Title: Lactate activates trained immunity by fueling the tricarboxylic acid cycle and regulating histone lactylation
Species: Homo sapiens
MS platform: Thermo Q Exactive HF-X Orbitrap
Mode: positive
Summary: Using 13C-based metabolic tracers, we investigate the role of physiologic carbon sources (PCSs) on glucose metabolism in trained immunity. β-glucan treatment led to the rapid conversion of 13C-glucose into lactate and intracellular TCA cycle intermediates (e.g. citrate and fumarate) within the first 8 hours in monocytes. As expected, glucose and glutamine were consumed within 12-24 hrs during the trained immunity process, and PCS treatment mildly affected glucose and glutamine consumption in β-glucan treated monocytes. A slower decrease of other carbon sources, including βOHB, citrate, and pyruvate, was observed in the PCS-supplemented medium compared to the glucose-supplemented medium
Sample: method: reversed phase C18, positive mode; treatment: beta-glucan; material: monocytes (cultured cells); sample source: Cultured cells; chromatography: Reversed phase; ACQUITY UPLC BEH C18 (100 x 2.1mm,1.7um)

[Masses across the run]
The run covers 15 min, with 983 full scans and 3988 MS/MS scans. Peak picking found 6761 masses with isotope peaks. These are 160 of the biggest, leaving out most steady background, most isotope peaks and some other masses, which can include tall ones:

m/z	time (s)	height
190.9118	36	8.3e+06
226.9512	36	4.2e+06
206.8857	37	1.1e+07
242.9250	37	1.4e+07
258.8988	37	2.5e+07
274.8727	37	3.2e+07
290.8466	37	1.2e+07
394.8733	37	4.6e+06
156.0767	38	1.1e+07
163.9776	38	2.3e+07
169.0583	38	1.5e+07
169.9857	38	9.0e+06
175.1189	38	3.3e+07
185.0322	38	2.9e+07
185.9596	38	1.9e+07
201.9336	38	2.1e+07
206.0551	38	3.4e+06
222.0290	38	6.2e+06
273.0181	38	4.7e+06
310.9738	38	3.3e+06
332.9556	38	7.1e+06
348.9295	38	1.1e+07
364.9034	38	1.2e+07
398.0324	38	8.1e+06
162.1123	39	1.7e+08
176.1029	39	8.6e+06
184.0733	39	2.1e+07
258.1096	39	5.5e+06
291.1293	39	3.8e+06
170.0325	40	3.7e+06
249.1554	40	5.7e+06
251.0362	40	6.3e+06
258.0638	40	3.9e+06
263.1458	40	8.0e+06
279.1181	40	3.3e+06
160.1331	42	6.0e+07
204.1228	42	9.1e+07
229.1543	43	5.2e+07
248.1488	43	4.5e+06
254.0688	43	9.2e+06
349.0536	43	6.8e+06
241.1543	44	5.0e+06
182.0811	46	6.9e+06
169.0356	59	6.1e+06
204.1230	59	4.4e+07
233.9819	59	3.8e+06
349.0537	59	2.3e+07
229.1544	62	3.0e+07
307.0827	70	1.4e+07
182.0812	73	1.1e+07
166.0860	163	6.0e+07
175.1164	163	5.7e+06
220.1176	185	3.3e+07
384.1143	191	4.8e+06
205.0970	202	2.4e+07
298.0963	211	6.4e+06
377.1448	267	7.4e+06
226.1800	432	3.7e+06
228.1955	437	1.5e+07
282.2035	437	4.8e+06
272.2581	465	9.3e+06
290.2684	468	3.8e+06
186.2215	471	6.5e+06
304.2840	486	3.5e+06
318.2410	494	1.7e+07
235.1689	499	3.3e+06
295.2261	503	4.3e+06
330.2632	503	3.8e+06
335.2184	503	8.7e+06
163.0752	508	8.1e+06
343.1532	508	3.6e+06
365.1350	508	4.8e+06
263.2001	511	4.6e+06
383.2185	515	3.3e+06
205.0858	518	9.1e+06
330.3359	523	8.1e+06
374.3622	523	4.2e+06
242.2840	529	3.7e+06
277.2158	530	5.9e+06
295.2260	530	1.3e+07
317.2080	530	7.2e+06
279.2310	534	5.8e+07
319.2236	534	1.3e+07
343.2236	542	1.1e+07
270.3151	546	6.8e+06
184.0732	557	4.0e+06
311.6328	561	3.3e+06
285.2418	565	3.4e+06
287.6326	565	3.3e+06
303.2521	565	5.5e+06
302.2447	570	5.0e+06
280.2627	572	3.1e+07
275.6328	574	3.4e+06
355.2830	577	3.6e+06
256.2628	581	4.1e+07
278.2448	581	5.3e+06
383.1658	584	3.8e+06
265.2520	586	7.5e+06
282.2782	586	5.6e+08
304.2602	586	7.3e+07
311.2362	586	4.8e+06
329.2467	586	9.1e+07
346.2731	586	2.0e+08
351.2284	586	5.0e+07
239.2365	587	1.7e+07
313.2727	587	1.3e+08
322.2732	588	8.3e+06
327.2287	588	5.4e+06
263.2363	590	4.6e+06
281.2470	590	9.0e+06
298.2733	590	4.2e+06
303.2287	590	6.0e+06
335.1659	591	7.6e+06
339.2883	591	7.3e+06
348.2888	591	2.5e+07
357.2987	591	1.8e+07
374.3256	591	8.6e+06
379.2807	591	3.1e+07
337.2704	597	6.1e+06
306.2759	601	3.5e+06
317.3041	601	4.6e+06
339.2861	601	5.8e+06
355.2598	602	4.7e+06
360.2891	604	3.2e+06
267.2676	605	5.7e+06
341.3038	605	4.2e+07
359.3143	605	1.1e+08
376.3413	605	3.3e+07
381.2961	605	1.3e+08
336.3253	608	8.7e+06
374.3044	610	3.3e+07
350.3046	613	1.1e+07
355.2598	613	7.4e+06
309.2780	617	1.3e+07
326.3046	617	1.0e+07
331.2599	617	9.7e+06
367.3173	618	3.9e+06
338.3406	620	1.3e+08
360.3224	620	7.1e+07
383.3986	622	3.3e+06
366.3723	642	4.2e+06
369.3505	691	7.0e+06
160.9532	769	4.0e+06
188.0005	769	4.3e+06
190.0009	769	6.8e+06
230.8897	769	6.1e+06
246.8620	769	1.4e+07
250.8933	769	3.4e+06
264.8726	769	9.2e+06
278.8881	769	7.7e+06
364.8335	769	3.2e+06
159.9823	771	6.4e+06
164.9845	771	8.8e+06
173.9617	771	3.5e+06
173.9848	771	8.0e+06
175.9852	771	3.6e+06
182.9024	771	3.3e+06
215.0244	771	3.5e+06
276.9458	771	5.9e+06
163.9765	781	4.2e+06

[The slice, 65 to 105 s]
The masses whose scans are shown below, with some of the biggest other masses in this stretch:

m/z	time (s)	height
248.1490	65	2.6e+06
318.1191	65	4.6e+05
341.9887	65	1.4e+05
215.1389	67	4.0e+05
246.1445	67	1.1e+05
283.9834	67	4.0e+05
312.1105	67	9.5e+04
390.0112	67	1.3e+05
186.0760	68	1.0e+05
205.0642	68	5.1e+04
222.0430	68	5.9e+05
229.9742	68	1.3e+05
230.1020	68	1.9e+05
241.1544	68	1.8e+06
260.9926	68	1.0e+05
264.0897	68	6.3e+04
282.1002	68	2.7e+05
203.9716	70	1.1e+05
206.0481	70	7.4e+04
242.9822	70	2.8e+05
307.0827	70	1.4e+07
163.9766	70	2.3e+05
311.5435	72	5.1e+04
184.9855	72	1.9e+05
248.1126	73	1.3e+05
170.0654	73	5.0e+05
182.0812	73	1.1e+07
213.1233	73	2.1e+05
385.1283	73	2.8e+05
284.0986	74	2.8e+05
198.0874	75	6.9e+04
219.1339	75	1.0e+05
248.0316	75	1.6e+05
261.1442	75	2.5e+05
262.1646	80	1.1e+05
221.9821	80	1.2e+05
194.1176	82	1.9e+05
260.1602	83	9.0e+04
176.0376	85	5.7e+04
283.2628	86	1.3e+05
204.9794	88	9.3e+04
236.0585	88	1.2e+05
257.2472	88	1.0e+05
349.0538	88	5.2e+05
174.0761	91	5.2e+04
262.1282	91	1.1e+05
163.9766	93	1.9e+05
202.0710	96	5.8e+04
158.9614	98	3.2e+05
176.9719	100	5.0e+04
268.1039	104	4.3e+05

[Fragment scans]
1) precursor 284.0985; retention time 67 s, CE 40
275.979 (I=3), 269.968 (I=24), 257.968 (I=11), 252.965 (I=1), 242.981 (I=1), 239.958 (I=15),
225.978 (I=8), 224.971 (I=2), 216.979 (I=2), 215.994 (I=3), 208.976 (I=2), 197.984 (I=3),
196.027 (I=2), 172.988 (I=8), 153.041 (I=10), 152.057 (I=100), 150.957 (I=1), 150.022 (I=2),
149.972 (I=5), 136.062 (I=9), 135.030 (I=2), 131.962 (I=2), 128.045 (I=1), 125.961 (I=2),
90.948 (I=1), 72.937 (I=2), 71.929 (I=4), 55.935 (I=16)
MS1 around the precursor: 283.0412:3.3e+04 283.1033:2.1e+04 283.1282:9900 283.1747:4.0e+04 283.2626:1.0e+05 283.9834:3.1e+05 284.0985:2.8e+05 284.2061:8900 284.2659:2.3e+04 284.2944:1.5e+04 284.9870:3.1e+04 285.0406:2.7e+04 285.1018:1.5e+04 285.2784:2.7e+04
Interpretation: The ion is C10H14N5O5+.
Peak formulas, by exact mass: m/z 153.041 C5H5N4O2+; m/z 152.057 C5H6N5O+; m/z 136.062 C5H6N5+
Chance of each structure for C10H13N5O5 [M+H]+: Guanosine, Nc1nc2c(ncn2C2OC(CO)C(O)C2O)c(=O)[nH]1 (0.23); CC1(O)C(O)C(O)OC1n1cnc2c(=O)[nH]c(N)nc21 (0.04); not listed (0.73)

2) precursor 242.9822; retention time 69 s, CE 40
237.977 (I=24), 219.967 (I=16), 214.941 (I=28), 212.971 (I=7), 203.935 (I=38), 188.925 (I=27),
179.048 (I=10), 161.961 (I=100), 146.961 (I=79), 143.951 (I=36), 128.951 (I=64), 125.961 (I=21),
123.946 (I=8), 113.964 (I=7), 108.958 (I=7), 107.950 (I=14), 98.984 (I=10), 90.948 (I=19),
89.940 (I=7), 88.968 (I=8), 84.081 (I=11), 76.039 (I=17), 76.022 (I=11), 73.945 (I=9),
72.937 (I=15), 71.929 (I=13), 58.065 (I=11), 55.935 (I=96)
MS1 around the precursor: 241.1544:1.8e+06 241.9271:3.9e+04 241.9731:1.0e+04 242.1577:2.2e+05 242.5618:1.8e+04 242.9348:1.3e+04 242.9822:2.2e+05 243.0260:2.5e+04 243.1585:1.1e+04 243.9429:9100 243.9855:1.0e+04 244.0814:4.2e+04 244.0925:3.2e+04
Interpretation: Likely inorganic or metal-containing ion.

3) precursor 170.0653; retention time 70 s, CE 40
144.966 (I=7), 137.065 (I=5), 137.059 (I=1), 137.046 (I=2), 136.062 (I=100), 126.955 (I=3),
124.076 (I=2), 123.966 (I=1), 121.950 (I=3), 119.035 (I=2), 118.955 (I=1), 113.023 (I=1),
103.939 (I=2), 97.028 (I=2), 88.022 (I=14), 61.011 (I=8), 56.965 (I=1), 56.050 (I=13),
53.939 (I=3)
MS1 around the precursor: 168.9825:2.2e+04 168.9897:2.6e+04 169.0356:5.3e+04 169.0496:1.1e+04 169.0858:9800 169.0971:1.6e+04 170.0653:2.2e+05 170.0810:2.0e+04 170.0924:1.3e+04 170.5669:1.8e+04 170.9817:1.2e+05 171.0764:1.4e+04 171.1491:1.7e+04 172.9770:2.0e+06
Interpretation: Likely multiply charged ion. Another ion of the same compound would help confirm this.

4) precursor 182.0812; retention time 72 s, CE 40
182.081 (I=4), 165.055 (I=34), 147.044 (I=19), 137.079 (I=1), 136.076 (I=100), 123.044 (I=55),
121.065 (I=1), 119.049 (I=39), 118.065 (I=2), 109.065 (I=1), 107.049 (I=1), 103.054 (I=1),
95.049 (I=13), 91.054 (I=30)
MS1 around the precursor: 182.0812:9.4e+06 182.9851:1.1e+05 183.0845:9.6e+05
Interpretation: [M+H]+ of Tyrosine (C9H11NO3); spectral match. NC(Cc1ccc(O)cc1)C(=O)O.
Peak formulas, by exact mass: m/z 182.081 C9H12NO3+ precursor; m/z 165.055 C9H9O3+; m/z 147.044 C9H7O2+; m/z 136.076 C8H10NO+; m/z 123.044 C7H7O2+; m/z 121.065 C8H9O+; m/z 119.049 C8H7O+; m/z 118.065 C8H8N+; m/z 109.065 C7H9O+; m/z 107.049 C7H7O+; m/z 103.054 C8H7+; m/z 95.049 C6H7O+; m/z 91.054 C7H7+

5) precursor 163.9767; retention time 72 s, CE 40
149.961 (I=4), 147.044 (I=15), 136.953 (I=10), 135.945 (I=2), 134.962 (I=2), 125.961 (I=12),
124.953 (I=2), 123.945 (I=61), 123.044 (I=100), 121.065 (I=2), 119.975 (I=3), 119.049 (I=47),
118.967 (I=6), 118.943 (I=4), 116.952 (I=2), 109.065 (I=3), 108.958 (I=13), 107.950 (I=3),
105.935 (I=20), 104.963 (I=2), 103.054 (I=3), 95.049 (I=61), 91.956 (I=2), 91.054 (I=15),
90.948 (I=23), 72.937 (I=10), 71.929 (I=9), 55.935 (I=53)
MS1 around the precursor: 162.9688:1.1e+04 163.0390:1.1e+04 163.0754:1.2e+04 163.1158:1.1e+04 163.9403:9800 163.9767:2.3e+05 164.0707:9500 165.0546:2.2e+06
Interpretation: Not annotated.

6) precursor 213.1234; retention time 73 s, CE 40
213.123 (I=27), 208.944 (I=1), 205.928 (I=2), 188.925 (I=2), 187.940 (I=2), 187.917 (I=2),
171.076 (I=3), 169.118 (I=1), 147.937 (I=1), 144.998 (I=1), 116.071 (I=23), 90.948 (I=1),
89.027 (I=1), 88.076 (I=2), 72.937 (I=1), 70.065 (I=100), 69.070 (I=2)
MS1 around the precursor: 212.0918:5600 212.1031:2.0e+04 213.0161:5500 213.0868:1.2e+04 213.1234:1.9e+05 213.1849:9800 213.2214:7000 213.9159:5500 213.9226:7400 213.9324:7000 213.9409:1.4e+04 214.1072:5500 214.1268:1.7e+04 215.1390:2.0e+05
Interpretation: Tentatively Pro-Pro, O=C(O)C1CCCN1C(=O)C1CCCN1 or a related isomer (C10H16N2O3, [M+H]+).
Peak formulas, by exact mass: m/z 213.123 C10H17N2O3+ precursor; m/z 116.071 C5H10NO2+; m/z 70.065 C4H8N+

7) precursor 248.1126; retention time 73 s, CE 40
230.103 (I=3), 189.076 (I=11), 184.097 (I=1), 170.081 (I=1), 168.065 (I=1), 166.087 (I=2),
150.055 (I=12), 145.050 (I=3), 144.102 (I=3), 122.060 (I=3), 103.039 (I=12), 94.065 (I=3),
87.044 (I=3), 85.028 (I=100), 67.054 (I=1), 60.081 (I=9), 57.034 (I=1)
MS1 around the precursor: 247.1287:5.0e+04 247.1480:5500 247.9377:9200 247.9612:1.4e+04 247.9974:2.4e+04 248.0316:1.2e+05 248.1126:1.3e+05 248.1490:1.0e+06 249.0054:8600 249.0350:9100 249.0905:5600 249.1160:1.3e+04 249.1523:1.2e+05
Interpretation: Likely Malonylcarnitine, C[N+](C)(C)CC(CC(=O)[O-])OC(=O)CC(=O)O (C10H17NO6, [M+H]+). The spectrum may be mixed.
Peak formulas, by exact mass: m/z 189.076 C8H13O5+; m/z 150.055 C8H8NO2+; m/z 103.039 C4H7O3+; m/z 85.028 C4H5O2+ acylcarnitine marker; m/z 60.081 C3H10N+ protonated trimethylamine
Chance of each structure for C10H17NO6 [M+H]+: Malonylcarnitine, C[N+](C)(C)CC(CC(=O)[O-])OC(=O)CC(=O)O (0.80); not listed (0.20)

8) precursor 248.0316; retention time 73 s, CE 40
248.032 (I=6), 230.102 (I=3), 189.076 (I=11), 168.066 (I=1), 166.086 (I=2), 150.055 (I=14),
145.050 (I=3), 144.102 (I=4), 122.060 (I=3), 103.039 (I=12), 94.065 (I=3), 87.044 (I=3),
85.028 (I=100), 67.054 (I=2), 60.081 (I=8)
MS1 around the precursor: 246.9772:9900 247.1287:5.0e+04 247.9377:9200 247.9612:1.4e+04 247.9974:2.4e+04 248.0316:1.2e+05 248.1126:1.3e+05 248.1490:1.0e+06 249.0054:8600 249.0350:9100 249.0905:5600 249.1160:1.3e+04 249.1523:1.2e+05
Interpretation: [M+H]+ of C8H10NO6P; best candidate, uncertain: Pyridoxal 5'-phosphate, Cc1ncc(COP(=O)(O)O)c(C=O)c1O. The spectrum may be mixed.
Peak formulas, by exact mass: m/z 248.032 C8H11NO6P+ precursor; m/z 150.055 C8H8NO2+; m/z 103.039 C4H7O3+; m/z 85.028 C4H5O2+
Chance of each structure for C8H10NO6P [M+H]+: Pyridoxal 5'-phosphate, Cc1ncc(COP(=O)(O)O)c(C=O)c1O (0.66); not listed (0.34)

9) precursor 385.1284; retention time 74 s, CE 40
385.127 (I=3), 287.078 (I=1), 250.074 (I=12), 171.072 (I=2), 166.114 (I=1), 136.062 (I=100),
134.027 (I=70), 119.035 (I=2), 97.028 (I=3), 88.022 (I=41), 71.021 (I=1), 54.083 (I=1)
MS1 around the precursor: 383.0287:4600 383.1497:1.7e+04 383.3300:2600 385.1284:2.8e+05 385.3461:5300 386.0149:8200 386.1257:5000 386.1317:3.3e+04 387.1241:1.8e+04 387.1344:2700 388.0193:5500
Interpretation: Best structure, with high confidence: S-adenosylhomocysteine, Nc1ncnc2c1ncn2C1OC(CSCCC(N)C(=O)O)C(O)C1O (C14H20N6O5S, [M+H]+).
Peak formulas, by exact mass: m/z 385.127 C14H21N6O5S+ precursor; m/z 250.074 C9H16NO5S+; m/z 136.062 C5H6N5+ protonated adenine; m/z 134.027 C4H8NO2S+; m/z 88.022 C3H6NS+
Chance of each structure for C14H20N6O5S [M+H]+: S-adenosylhomocysteine, Nc1ncnc2c1ncn2C1OC(CSCCC(N)C(=O)O)C(O)C1O (0.91); not listed (0.09)

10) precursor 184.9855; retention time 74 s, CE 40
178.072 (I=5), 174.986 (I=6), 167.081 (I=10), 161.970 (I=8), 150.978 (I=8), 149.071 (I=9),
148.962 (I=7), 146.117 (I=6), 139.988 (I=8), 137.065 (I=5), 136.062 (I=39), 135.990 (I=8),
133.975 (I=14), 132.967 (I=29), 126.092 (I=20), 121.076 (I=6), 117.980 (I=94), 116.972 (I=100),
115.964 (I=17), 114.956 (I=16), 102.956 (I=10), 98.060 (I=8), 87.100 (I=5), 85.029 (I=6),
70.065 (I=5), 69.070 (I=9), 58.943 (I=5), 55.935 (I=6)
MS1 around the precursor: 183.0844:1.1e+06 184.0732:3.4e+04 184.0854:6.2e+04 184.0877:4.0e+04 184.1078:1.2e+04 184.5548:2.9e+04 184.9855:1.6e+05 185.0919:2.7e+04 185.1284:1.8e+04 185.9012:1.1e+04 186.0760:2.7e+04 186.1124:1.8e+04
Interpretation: Likely inorganic or metal-containing ion. A better scan would help confirm this.

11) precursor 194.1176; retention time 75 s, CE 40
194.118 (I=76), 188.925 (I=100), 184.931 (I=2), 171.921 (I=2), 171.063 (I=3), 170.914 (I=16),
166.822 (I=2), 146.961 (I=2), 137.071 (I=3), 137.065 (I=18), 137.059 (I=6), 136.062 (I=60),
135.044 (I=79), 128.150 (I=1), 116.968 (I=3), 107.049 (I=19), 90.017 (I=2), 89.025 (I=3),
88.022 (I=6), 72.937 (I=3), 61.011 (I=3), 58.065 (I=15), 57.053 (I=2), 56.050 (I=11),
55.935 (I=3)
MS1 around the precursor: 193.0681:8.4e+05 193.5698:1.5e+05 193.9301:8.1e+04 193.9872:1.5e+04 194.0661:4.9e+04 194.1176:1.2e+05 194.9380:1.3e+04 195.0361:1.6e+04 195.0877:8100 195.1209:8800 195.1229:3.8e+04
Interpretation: Precursor loses C3H9N to 135.044. Low-mass fragments fit 107.049 C7H7O+, 58.065 C3H8N+, 56.050 C3H6N+. The spectrum may be mixed.

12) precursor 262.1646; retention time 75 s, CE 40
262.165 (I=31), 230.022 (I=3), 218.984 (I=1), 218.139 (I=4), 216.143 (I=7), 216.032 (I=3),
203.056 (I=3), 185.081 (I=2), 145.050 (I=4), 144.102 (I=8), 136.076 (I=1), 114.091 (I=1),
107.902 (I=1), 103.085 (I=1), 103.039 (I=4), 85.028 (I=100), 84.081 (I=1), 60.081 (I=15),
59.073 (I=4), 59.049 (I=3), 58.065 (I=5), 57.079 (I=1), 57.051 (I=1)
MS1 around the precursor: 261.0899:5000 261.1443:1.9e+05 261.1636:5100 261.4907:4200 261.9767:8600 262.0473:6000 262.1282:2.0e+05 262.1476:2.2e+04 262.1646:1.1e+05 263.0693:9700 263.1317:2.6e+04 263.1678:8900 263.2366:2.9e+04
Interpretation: A weak lead: CAR 5:0;O, C12H23NO5, [M+H]+. The spectrum may be mixed.
Peak formulas, by exact mass: m/z 262.165 C12H24NO5+ precursor; m/z 218.139 C10H20NO4+; m/z 145.050 C6H9O4+; m/z 144.102 C7H14NO2+; m/z 103.039 C4H7O3+; m/z 85.028 C4H5O2+; m/z 60.081 C3H10N+; m/z 58.065 C3H8N+

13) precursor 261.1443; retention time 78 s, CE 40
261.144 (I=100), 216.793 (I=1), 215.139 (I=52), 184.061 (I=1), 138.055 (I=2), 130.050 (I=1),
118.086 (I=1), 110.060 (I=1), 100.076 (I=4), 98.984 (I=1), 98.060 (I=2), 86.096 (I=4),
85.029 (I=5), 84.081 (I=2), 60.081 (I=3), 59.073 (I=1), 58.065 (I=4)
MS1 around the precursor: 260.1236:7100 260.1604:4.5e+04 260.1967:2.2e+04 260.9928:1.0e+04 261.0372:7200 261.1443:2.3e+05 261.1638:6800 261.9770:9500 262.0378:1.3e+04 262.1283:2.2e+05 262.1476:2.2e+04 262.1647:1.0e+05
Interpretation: C11H21N2O5+; most likely C11H20N2O5 as [M+H]+. No structure assigned.
Peak formulas, by exact mass: m/z 261.144 C11H21N2O5+ precursor; m/z 215.139 C10H19N2O3+; m/z 100.076 C5H10NO+; m/z 86.096 C5H12N+; m/z 85.029 C4H5O2+; m/z 60.081 C3H10N+; m/z 58.065 C3H8N+

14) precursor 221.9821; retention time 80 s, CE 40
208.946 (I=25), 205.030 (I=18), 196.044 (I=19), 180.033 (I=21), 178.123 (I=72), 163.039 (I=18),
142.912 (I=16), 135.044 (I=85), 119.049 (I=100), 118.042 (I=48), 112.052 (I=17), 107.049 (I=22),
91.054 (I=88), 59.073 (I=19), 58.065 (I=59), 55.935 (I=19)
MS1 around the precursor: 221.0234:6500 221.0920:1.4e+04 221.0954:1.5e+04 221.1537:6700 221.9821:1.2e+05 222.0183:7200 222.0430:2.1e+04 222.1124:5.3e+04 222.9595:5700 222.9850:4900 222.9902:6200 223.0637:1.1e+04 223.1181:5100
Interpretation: Unassigned.

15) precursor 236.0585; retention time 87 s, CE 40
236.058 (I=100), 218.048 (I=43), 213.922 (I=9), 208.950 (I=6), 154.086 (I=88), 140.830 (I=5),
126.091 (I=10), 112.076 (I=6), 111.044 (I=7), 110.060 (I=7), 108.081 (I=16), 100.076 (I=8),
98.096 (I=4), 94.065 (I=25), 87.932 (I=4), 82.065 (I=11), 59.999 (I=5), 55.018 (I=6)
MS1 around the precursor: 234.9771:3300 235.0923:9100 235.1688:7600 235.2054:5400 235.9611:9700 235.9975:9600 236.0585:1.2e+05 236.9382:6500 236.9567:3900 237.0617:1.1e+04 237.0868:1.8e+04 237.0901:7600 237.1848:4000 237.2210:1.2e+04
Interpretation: The ion is C8H14NO5S+.
Peak formulas, by exact mass: m/z 236.058 C8H14NO5S+ precursor; m/z 218.048 C8H12NO4S+; m/z 154.086 C8H12NO2+; m/z 126.091 C7H12NO+; m/z 112.076 C6H10NO+; m/z 111.044 C6H7O2+; m/z 110.060 C6H8NO+; m/z 108.081 C7H10N+; m/z 100.076 C5H10NO+; m/z 98.096 C6H12N+; m/z 94.065 C6H8N+; m/z 82.065 C5H8N+; m/z 55.018 C3H3O+
Chance of each structure for C8H13NO5S [M+H]+: CC1C(=O)N(CCS(=O)(=O)O)C(=O)C1C (0.04); 4-(2,5-dioxopyrrolidin-3-yl)butane-1-sulfonic acid, O=C1CC(CCCCS(=O)(=O)O)C(=O)N1 (0.04); O=C1CCCCC(=O)N1CCS(=O)(=O)O (in silico) (0.03); not listed (0.89)

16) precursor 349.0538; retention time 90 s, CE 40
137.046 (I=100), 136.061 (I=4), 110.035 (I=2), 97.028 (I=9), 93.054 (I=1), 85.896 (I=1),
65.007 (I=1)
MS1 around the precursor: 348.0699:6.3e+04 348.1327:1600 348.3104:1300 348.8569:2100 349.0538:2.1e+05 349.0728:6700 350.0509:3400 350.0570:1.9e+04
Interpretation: Likely Inosine-5'-monophosphate, O=c1nc[nH]c2c1ncn2C1OC(COP(=O)(O)O)C(O)C1O (C10H13N4O8P, [M+H]+). Class: Purine nucleotides.
Peak formulas, by exact mass: m/z 137.046 C5H5N4O+; m/z 97.028 C5H5O2+
Chance of each structure for C10H13N4O8P [M+H]+: Inosine-5'-monophosphate, O=c1nc[nH]c2c1ncn2C1OC(COP(=O)(O)O)C(O)C1O (0.88); not listed (0.12)

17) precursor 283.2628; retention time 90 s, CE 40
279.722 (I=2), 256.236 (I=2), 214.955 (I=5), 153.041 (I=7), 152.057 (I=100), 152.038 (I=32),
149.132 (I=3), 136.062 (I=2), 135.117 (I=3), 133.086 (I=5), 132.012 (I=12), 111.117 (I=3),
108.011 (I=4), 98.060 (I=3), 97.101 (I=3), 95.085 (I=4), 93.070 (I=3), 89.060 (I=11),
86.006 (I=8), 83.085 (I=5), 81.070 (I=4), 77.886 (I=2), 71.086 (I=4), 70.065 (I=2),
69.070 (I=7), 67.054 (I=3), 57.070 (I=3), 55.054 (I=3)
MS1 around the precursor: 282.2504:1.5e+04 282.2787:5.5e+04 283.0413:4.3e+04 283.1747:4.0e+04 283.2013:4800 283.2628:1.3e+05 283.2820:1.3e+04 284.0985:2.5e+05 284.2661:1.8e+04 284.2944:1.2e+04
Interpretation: Tentative composition C18H35O2+. Much of the strong signal is not assigned to this ion. The spectrum may be mixed.

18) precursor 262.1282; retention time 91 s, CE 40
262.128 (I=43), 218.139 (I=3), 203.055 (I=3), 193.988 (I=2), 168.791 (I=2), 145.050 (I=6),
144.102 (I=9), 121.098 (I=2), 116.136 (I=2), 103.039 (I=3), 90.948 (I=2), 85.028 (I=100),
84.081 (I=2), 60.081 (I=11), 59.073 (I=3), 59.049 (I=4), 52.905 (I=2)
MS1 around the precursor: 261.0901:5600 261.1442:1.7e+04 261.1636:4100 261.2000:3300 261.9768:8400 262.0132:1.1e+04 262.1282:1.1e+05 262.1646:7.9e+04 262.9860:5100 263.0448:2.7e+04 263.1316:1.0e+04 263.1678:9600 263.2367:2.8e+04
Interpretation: Level 3: CAR 4:1;O2 | C11H19NO6 | [M+H]+.
Peak formulas, by exact mass: m/z 262.128 C11H20NO6+ precursor; m/z 145.050 C6H9O4+; m/z 144.102 C7H14NO2+; m/z 85.028 C4H5O2+; m/z 60.081 C3H10N+

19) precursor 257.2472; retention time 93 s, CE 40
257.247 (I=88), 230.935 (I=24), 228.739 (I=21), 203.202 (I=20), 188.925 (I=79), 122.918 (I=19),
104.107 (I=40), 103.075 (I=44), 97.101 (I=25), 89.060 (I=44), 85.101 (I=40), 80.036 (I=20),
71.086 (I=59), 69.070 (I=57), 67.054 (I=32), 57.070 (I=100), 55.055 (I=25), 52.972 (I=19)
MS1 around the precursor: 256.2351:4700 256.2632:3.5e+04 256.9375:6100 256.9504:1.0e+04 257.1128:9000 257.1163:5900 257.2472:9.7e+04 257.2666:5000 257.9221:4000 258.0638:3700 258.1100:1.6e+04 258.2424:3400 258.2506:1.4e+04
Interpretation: The ion is C16H33O2+.
Peak formulas, by exact mass: m/z 257.247 C16H33O2+ precursor; m/z 103.075 C5H11O2+; m/z 97.101 C7H13+; m/z 85.101 C6H13+; m/z 71.086 C5H11+; m/z 69.070 C5H9+; m/z 67.054 C5H7+; m/z 57.070 C4H9+; m/z 55.055 C4H7+
Chance of each structure for C16H32O2 [M+H]+: Methyl pentadecanoate, CCCCCCCCCCCCCCC(=O)OC (0.14); Palmitic acid, CCCCCCCCCCCCCCCC(=O)O (0.06); not listed (0.80)

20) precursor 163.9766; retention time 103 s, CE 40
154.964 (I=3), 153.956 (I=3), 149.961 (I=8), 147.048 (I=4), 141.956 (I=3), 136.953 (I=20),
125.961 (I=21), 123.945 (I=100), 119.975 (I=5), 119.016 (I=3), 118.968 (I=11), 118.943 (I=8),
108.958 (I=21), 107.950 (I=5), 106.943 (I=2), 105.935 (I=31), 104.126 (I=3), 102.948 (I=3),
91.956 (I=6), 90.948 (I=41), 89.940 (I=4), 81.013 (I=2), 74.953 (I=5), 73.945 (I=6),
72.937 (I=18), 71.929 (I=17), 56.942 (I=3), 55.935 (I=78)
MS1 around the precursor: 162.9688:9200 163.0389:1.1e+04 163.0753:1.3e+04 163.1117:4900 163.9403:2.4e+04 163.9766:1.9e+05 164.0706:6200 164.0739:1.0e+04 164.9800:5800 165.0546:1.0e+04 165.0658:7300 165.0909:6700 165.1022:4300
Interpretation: Likely inorganic or metal-containing ion.

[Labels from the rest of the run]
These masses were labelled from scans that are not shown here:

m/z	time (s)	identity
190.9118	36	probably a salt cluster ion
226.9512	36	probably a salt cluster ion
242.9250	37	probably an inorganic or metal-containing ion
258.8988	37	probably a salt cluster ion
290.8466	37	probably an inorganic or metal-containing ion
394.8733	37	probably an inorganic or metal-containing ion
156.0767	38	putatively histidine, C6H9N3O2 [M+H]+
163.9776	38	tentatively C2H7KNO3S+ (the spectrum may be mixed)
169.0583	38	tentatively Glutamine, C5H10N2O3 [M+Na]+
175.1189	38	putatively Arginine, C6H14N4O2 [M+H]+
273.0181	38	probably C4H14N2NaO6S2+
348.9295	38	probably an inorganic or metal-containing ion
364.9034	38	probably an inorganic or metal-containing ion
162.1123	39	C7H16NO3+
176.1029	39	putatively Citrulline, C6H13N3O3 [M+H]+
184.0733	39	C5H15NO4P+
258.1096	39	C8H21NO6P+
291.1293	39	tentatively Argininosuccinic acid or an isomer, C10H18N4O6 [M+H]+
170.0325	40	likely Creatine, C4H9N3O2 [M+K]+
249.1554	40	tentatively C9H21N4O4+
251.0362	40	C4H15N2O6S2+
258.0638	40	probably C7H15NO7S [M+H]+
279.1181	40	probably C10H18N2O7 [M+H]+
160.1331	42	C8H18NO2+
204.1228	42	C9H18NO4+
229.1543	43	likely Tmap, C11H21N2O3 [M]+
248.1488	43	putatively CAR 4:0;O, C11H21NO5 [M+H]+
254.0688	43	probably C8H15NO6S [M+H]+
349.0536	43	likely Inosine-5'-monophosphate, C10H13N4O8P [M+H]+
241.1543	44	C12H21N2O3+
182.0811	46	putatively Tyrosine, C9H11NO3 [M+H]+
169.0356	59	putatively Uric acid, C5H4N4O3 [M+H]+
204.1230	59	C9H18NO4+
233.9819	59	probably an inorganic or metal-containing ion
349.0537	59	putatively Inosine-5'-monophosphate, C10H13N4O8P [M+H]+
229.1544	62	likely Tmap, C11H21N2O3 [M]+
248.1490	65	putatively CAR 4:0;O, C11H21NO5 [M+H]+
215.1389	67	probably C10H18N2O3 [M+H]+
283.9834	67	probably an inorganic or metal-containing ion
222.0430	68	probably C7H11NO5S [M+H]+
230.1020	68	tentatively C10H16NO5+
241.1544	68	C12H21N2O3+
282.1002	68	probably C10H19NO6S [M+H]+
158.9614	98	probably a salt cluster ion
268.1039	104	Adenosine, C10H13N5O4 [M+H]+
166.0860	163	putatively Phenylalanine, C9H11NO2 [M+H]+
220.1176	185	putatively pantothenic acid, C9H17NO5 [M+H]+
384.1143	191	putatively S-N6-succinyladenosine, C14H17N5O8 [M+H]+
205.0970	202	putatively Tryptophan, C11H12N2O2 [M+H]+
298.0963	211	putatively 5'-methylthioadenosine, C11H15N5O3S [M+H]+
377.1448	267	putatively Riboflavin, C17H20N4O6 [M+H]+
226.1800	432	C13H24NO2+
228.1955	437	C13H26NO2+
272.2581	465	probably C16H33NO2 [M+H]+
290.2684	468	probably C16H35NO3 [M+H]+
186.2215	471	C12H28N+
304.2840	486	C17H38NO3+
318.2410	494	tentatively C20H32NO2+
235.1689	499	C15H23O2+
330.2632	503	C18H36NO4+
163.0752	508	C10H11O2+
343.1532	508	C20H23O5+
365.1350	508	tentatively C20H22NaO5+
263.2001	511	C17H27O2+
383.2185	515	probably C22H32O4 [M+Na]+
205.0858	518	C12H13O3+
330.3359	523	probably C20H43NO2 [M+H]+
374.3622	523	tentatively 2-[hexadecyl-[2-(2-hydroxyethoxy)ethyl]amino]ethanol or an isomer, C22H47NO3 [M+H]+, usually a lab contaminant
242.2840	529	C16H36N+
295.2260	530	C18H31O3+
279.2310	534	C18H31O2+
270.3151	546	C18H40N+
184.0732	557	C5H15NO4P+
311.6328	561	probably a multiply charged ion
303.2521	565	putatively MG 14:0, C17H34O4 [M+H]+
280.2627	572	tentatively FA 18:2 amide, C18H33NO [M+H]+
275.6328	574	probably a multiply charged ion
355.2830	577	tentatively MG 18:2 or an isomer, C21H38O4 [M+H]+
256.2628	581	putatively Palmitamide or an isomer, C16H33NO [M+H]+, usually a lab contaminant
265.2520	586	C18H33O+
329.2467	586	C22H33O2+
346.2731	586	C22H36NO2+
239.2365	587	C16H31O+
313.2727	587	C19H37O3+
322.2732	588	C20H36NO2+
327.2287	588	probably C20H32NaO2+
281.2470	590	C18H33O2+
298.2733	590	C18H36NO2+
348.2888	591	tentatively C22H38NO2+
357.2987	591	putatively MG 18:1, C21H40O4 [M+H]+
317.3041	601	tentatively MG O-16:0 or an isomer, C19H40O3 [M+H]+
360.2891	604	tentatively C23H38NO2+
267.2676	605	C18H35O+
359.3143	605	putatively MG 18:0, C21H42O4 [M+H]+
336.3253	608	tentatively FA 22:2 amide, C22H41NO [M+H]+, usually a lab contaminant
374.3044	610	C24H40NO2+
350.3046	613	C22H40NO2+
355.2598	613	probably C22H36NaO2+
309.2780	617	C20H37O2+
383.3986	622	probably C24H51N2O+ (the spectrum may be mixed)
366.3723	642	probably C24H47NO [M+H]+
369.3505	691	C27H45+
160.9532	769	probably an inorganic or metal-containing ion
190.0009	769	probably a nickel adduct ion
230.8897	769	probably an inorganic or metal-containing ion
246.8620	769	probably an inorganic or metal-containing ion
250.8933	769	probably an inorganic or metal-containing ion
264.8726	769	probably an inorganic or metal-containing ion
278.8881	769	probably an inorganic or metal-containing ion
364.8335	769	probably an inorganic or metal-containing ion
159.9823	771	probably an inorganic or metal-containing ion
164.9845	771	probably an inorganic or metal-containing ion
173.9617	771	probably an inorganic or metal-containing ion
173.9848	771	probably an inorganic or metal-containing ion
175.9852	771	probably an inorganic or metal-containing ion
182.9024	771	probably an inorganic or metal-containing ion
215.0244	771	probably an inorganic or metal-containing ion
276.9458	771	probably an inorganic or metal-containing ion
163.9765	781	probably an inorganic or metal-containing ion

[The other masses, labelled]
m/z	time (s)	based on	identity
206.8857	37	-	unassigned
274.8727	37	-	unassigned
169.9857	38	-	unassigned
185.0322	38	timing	probably [M+K]+ of the molecule that gives 169.0583 (tentatively Glutamine)
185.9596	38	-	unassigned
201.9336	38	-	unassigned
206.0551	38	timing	probably [M+Na]+ of the molecule that gives 184.0733 (C5H14NO4P)
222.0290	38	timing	probably [M+K]+ of the molecule that gives 184.0733 (C5H14NO4P)
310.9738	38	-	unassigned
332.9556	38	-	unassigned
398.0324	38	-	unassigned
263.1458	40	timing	probably [2M+H]+ of the molecule that gives 170.0325 (likely Creatine)
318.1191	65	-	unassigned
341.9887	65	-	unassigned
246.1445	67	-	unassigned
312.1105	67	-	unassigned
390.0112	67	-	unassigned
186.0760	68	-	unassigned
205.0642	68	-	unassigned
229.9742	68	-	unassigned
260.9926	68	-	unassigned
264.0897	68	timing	probably [M+H-H2O]+ of the molecule that gives 282.1002 (C10H19NO6S)
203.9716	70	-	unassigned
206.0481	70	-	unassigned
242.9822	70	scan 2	probably an inorganic or metal-containing ion
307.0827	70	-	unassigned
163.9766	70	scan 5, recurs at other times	unassigned (perhaps background, or a peak's tail)
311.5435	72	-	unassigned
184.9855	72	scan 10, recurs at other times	probably an inorganic or metal-containing ion (perhaps background, or a peak's tail)
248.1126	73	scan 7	likely Malonylcarnitine, C10H17NO6 [M+H]+ (the spectrum may be mixed)
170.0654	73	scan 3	probably a multiply charged ion
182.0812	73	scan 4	putatively Tyrosine, C9H11NO3 [M+H]+
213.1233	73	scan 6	tentatively Pro-Pro or an isomer, C10H16N2O3 [M+H]+
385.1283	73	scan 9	S-adenosylhomocysteine, C14H20N6O5S [M+H]+
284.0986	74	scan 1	C10H14N5O5+
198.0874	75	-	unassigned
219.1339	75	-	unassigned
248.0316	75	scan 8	tentatively Pyridoxal 5'-phosphate, C8H10NO6P [M+H]+ (the spectrum may be mixed)
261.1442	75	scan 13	probably C11H20N2O5 [M+H]+
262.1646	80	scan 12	tentatively CAR 5:0;O, C12H23NO5 [M+H]+ (the spectrum may be mixed)
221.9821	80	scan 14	unassigned
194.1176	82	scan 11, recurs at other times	unassigned (perhaps background, or a peak's tail)
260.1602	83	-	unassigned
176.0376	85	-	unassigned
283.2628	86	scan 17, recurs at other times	tentatively C18H35O2+ (the spectrum may be mixed) (perhaps background, or a peak's tail)
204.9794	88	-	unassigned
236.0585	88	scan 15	C8H14NO5S+
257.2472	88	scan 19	C16H33O2+
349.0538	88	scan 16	likely Inosine-5'-monophosphate, C10H13N4O8P [M+H]+
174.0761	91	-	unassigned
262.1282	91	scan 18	CAR 4:1;O2, C11H19NO6 [M+H]+
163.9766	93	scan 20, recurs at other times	probably an inorganic or metal-containing ion (perhaps background, or a peak's tail)
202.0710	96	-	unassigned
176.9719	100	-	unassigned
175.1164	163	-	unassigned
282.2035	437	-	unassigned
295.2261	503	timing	probably [M+H-H2O]+ of the molecule that gives 330.2632 (C18H32O4)
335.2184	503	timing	probably [M+Na]+ of the molecule that gives 330.2632 (C18H32O4)
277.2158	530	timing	probably [M+H-H2O]+ of the molecule that gives 295.2260 (C18H30O3)
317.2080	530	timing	probably [M+Na]+ of the molecule that gives 295.2260 (C18H30O3)
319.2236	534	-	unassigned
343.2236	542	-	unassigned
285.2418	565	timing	probably [M+H-H2O]+ of the molecule that gives 303.2521 (putatively MG 14:0)
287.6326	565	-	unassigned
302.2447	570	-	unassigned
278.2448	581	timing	probably [M+Na]+ of the molecule that gives 256.2628 (putatively Palmitamide or an isomer), usually a lab contaminant
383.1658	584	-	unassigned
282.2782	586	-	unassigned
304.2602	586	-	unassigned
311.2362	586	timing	probably [M+H-H2O]+ of the molecule that gives 329.2467 (C22H32O2)
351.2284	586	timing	probably [M+Na]+ of the molecule that gives 329.2467 (C22H32O2)
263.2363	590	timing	probably [M+H-H2O]+ of the molecule that gives 281.2470 (C18H32O2)
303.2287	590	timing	probably [M+Na]+ of the molecule that gives 281.2470 (C18H32O2)
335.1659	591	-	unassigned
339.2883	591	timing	probably [M+H-H2O]+ of the molecule that gives 357.2987 (putatively MG 18:1)
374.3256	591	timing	probably [M+NH4]+ of the molecule that gives 357.2987 (putatively MG 18:1)
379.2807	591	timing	probably [M+Na]+ of the molecule that gives 357.2987 (putatively MG 18:1)
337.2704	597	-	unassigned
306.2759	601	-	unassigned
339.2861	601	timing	probably [M+Na]+ of the molecule that gives 317.3041 (tentatively MG O-16:0 or an isomer)
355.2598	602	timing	probably [M+K]+ of the molecule that gives 317.3041 (tentatively MG O-16:0 or an isomer)
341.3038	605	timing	probably [M+H-H2O]+ of the molecule that gives 359.3143 (putatively MG 18:0)
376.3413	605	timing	probably [M+NH4]+ of the molecule that gives 359.3143 (putatively MG 18:0)
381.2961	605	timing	probably [M+Na]+ of the molecule that gives 359.3143 (putatively MG 18:0)
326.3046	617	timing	probably [M+NH4]+ of the molecule that gives 309.2780 (C20H36O2)
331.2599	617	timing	probably [M+Na]+ of the molecule that gives 309.2780 (C20H36O2)
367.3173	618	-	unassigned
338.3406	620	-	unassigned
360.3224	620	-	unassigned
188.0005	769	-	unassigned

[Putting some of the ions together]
- At 38 s, 2 masses probably come from one molecule, tentatively Glutamine (C5H10N2O3): 169.0583 [M+Na]+ and 185.0322 [M+K]+.
- At 39 s, 3 masses probably come from one molecule, C5H14NO4P: 184.0733 [M+H]+, 206.0551 [M+Na]+ and 222.0290 [M+K]+.
- At 40 s, 2 masses probably come from one molecule, likely Creatine (C4H9N3O2): 170.0325 [M+K]+ and 263.1458 [2M+H]+.
- At 68 s, 2 masses probably come from one molecule, C10H19NO6S: 282.1002 [M+H]+ and 264.0897 [M+H-H2O]+.
- At 503 s, 3 masses probably come from one molecule, C18H32O4: 330.2632 [M+NH4]+, 335.2184 [M+Na]+ and 295.2261 [M+H-H2O]+.
- At 530 s, 3 masses probably come from one molecule, C18H30O3: 295.2260 [M+H]+, 317.2080 [M+Na]+ and 277.2158 [M+H-H2O]+.
- At 565 s, 2 masses probably come from one molecule, putatively MG 14:0 (C17H34O4): 303.2521 [M+H]+ and 285.2418 [M+H-H2O]+.
- At 581 s, 2 masses probably come from one molecule, putatively Palmitamide or an isomer (C16H33NO), usually a lab contaminant: 256.2628 [M+H]+ and 278.2448 [M+Na]+.
- At 586 s, 3 masses probably come from one molecule, C22H32O2: 329.2467 [M+H]+, 351.2284 [M+Na]+ and 311.2362 [M+H-H2O]+.
- At 590 s, 3 masses probably come from one molecule, C18H32O2: 281.2470 [M+H]+, 303.2287 [M+Na]+ and 263.2363 [M+H-H2O]+.
- At 591 s, 4 masses probably come from one molecule, putatively MG 18:1 (C21H40O4): 357.2987 [M+H]+, 379.2807 [M+Na]+, 374.3256 [M+NH4]+ and 339.2883 [M+H-H2O]+.
- At 601 s, 3 masses probably come from one molecule, tentatively MG O-16:0 or an isomer (C19H40O3): 317.3041 [M+H]+, 339.2861 [M+Na]+ and 355.2598 [M+K]+.
- At 605 s, 4 masses probably come from one molecule, putatively MG 18:0 (C21H42O4): 359.3143 [M+H]+, 381.2961 [M+Na]+, 376.3413 [M+NH4]+ and 341.3038 [M+H-H2O]+.
- At 617 s, 3 masses probably come from one molecule, C20H36O2: 309.2780 [M+H]+, 331.2599 [M+Na]+ and 326.3046 [M+NH4]+.